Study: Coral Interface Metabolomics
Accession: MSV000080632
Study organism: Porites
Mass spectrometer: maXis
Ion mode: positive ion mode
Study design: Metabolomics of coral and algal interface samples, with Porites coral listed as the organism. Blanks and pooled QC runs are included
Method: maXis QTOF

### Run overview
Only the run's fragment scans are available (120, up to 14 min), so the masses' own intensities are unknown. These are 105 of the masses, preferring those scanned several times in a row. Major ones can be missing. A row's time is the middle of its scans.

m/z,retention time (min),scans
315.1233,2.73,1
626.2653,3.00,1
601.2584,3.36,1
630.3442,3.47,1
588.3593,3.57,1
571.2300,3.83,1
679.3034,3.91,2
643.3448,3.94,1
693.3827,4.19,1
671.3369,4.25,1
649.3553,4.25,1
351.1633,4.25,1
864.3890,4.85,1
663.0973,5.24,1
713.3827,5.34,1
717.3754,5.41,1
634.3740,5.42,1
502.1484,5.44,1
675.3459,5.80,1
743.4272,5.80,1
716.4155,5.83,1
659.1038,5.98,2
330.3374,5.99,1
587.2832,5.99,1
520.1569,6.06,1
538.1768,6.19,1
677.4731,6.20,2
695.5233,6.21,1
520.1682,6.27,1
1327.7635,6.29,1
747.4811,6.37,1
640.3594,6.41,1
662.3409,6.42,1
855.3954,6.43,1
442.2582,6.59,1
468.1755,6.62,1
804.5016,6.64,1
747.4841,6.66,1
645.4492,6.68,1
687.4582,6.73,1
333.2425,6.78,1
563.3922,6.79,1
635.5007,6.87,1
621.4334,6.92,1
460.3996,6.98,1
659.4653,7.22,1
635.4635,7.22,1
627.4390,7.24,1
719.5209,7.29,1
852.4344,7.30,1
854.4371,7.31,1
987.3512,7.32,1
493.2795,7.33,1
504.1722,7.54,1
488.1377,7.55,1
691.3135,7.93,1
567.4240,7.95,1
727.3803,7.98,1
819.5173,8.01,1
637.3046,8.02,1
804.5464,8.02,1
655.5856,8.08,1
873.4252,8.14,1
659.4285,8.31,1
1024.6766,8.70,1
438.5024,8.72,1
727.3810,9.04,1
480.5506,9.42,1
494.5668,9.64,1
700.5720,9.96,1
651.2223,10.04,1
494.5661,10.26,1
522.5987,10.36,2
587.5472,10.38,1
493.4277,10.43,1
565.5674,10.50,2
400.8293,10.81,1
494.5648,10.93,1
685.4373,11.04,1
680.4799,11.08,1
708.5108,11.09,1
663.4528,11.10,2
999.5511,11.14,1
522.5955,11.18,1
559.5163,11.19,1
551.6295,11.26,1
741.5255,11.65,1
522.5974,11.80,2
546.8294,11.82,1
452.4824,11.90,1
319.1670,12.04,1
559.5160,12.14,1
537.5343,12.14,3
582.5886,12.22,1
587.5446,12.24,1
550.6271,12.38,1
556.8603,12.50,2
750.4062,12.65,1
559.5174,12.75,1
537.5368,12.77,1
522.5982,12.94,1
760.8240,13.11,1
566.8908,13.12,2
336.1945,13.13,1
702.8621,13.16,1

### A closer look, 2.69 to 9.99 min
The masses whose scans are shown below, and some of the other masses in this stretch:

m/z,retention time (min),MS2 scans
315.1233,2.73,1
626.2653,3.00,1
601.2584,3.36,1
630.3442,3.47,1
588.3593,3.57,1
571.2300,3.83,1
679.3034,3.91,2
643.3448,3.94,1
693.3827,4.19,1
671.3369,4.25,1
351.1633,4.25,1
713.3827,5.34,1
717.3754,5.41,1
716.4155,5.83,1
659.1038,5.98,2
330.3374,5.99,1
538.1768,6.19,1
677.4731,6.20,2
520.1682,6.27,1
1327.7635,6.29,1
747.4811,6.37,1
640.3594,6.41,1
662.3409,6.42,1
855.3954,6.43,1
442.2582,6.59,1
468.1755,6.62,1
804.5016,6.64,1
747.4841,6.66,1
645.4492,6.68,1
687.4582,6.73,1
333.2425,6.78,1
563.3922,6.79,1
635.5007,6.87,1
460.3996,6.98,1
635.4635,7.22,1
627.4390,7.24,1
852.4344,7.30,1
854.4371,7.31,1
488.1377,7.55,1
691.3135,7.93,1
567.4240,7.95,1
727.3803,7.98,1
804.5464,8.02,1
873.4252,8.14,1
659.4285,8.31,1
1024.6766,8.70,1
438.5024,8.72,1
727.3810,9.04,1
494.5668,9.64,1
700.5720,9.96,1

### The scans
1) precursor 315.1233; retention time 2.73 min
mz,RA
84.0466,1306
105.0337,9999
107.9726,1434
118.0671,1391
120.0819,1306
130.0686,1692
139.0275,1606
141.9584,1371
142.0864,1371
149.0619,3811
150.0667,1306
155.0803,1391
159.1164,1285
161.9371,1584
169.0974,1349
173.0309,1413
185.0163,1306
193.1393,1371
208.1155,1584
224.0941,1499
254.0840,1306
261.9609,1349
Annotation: Small ions: 169.0974 C8H13N2O2+, 159.1164 C12H15+, 142.0864 C7H12NO2+.

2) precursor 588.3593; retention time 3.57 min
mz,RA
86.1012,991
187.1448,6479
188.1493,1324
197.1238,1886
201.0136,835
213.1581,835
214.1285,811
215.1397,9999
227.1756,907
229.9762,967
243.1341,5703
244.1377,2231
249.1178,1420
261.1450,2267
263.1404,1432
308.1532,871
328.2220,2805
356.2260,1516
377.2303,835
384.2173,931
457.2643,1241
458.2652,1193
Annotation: Best ion formula, uncertain: C27H50N5O9+. (p = 0.59).
Peaks:
- 187.1448: C9H19N2O2+
- 197.1238: C5H17N4O4+
- 201.0136: C6H5N2O6+
- 215.1397: C10H19N2O3+
- 227.1756: C12H23N2O2+
- 243.1341: C11H19N2O4+
- 261.1450: C11H21N2O5+
- 263.1404: C14H19N2O3+
- 328.2220: C16H30N3O4+
- 457.2643: C21H37N4O7+
- 458.2652: C25H36N3O5+

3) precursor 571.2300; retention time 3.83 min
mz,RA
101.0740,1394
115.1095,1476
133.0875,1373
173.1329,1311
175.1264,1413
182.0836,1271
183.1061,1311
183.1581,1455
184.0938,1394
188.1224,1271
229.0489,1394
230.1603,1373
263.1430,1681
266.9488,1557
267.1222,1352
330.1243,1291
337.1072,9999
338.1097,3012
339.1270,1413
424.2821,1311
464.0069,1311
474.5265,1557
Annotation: Small ions: 173.1329 C13H17+.

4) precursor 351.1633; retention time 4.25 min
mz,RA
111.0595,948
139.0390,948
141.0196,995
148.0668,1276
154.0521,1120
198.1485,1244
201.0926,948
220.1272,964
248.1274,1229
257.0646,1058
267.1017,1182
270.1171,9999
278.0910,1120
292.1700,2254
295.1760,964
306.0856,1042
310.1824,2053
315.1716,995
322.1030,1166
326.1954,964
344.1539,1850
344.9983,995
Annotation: Small ions: 139.0390 C7H7O3+.

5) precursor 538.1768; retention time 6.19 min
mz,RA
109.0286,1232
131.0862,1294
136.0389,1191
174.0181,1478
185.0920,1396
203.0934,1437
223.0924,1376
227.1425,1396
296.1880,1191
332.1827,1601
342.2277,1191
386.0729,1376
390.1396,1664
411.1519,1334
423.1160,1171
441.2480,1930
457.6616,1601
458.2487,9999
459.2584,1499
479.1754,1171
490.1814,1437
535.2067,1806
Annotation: Small ions: 131.0862 C10H11+, 109.0286 C6H5O2+.

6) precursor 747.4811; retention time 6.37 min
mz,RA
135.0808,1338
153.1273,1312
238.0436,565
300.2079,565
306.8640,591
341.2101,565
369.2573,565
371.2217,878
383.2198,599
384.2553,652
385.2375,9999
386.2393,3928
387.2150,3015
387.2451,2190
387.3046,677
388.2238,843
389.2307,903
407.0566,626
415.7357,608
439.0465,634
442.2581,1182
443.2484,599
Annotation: Small ions: 135.0808 C9H11O+.

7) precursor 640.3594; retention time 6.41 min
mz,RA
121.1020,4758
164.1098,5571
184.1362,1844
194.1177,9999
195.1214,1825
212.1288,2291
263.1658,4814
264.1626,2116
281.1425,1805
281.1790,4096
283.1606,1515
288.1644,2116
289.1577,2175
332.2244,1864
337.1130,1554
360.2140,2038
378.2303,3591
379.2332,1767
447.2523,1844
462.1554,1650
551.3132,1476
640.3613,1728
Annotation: Small ions: 121.1020 C9H13+.

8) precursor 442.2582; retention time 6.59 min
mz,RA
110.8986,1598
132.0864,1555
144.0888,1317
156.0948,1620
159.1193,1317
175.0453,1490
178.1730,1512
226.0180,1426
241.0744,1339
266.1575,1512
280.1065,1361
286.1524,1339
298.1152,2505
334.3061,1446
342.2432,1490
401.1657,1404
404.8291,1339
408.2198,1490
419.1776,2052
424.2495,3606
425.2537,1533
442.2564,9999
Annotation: Best ion formula, uncertain: C26H36NO5+.

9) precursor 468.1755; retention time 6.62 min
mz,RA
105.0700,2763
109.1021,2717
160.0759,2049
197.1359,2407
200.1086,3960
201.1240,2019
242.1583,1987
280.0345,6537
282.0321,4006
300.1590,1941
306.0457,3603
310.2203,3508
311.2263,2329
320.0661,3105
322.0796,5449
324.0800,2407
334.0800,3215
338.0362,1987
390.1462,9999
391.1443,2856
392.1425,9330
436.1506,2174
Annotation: Losses from the precursor: CH4O to 436.1506. Small ions: 105.0700 C8H9+.

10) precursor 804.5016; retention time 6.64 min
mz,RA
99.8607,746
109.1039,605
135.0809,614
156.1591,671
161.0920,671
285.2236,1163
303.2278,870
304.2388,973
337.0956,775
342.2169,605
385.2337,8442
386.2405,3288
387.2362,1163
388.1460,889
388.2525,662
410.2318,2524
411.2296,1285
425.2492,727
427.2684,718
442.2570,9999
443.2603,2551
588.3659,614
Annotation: Best ion formula, uncertain: C41H75NO12P+. (p = 0.59).
Peaks:
- 135.0809: C9H11O+
- 385.2337: C17H38O7P+
- 386.2405: C16H36NO9+
- 411.2296: C22H36O5P+
- 425.2492: C30H33O2+
- 427.2684: C23H39O7+
- 588.3659: C30H55NO8P+

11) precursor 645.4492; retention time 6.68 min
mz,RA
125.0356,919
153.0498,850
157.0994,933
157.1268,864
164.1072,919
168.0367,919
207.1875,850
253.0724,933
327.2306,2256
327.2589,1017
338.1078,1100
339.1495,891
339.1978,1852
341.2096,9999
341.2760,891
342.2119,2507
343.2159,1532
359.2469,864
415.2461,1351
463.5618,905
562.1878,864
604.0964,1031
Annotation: Best ion formula, uncertain: C40H62NaO5+. This ion alone may not settle the call. (p = 0.51)

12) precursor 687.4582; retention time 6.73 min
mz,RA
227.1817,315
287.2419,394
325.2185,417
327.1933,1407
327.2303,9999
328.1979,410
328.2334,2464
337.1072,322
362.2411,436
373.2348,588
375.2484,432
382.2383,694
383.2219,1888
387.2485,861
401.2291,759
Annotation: Best ion formula, uncertain: C42H64NaO6+. (p = 0.82).
Peaks:
- 327.1933: C19H28NaO3+
- 373.2348: C21H34NaO4+
- 383.2219: C24H31O4+
- 387.2485: C22H36NaO4+
- 401.2291: C22H34NaO5+

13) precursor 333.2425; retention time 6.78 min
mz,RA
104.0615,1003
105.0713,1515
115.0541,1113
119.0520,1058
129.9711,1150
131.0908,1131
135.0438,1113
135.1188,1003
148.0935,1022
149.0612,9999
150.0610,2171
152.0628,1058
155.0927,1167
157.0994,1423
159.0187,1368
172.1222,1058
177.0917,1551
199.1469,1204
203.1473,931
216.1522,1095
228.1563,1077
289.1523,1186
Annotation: Best ion formula, uncertain: C21H33O3+. Some main peaks are unassigned, so the spectrum may be mixed.

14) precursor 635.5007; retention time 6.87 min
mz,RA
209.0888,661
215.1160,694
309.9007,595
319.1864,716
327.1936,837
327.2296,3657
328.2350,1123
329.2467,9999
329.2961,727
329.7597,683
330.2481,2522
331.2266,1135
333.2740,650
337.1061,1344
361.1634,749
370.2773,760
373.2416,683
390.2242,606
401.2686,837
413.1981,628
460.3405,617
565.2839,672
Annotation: Best ion formula, uncertain: C40H68NaO4+. (p = 0.86).
Peaks:
- 319.1864: C17H28NaO4+
- 327.1936: C19H28NaO3+
- 327.2296: C20H32NaO2+
- 331.2266: C21H31O3+
- 401.2686: C25H37O4+

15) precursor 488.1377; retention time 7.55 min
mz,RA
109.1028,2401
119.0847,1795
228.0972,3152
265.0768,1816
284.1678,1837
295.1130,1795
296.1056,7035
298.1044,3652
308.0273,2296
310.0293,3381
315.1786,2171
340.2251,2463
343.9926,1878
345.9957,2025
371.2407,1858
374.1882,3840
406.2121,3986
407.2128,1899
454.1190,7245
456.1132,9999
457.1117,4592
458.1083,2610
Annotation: Losses from the precursor: CH4O to 456.1132. Small ions: 119.0847 C9H11+.

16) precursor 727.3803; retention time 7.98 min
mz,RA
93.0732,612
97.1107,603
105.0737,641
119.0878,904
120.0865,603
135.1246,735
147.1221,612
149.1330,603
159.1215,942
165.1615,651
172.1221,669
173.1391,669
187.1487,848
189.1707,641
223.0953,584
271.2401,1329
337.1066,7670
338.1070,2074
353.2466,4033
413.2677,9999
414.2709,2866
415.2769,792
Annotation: Small ions: 173.1391 C7H17N4O+, 149.1330 C11H17+.

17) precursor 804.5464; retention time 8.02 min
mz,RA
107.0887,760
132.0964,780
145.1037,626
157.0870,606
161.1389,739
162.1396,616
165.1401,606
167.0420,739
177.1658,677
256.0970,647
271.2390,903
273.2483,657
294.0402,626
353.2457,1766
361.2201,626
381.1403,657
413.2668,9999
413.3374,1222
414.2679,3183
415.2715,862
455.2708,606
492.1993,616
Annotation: Best ion formula, uncertain: C48H76NaO8+. The selected precursor is its M+1 isotope peak. (p = 0.70)

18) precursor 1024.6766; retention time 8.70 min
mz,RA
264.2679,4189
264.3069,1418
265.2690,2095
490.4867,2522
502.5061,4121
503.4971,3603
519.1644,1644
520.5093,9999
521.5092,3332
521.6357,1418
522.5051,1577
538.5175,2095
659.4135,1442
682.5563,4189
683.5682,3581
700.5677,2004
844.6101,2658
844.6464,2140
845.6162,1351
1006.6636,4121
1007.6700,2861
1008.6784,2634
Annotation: Ion C52H98NO18+, likely [M+H]+ of C52H97NO18; structure open.

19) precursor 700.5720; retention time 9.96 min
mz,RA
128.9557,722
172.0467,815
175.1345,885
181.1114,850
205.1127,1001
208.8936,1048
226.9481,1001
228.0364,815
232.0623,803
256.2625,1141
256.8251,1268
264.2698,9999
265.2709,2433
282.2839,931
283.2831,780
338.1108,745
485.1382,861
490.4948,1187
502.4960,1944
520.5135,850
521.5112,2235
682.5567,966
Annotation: Fragments are those of a hexosylceramide. Mass fits HexCer 18:1;O2/16:0, C40H77NO8, as [M+H]+.
Peaks:
- 256.2625: C16H34NO+
- 264.2698: C18H34N+
- 502.4960: C34H64NO+

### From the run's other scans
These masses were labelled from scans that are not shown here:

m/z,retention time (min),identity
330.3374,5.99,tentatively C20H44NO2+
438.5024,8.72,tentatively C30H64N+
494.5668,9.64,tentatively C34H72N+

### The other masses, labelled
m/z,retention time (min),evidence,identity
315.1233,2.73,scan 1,unknown
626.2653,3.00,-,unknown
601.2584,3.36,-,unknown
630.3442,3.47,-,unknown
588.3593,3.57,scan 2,tentatively C27H50N5O9+
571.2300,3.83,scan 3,unknown
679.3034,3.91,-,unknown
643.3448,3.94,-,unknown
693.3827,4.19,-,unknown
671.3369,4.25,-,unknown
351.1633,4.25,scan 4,unknown
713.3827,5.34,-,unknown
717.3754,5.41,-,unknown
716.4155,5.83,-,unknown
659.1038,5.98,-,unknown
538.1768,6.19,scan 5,unknown
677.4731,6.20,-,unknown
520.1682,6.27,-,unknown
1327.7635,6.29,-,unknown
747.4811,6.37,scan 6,unknown
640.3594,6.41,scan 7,unknown
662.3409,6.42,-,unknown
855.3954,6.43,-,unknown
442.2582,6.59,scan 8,tentatively C26H36NO5+
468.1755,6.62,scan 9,unknown
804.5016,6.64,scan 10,tentatively C41H75NO12P+
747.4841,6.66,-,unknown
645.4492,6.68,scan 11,tentatively C40H62NaO5+
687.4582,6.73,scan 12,tentatively C42H64NaO6+
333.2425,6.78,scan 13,tentatively C21H33O3+ (the spectrum may be mixed)
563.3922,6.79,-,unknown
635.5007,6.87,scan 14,tentatively C40H68NaO4+
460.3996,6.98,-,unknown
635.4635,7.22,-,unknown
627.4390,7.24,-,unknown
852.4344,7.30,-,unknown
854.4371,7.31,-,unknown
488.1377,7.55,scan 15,unknown
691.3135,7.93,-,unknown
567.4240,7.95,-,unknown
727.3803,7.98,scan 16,unknown
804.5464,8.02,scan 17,perhaps an isotope peak of C48H76NaO8+
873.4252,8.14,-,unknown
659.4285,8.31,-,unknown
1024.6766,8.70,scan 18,probably C52H97NO18 [M+H]+
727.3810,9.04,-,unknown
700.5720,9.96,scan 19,"HexCer 18:1;O2/16:0, C40H77NO8 [M+H]+"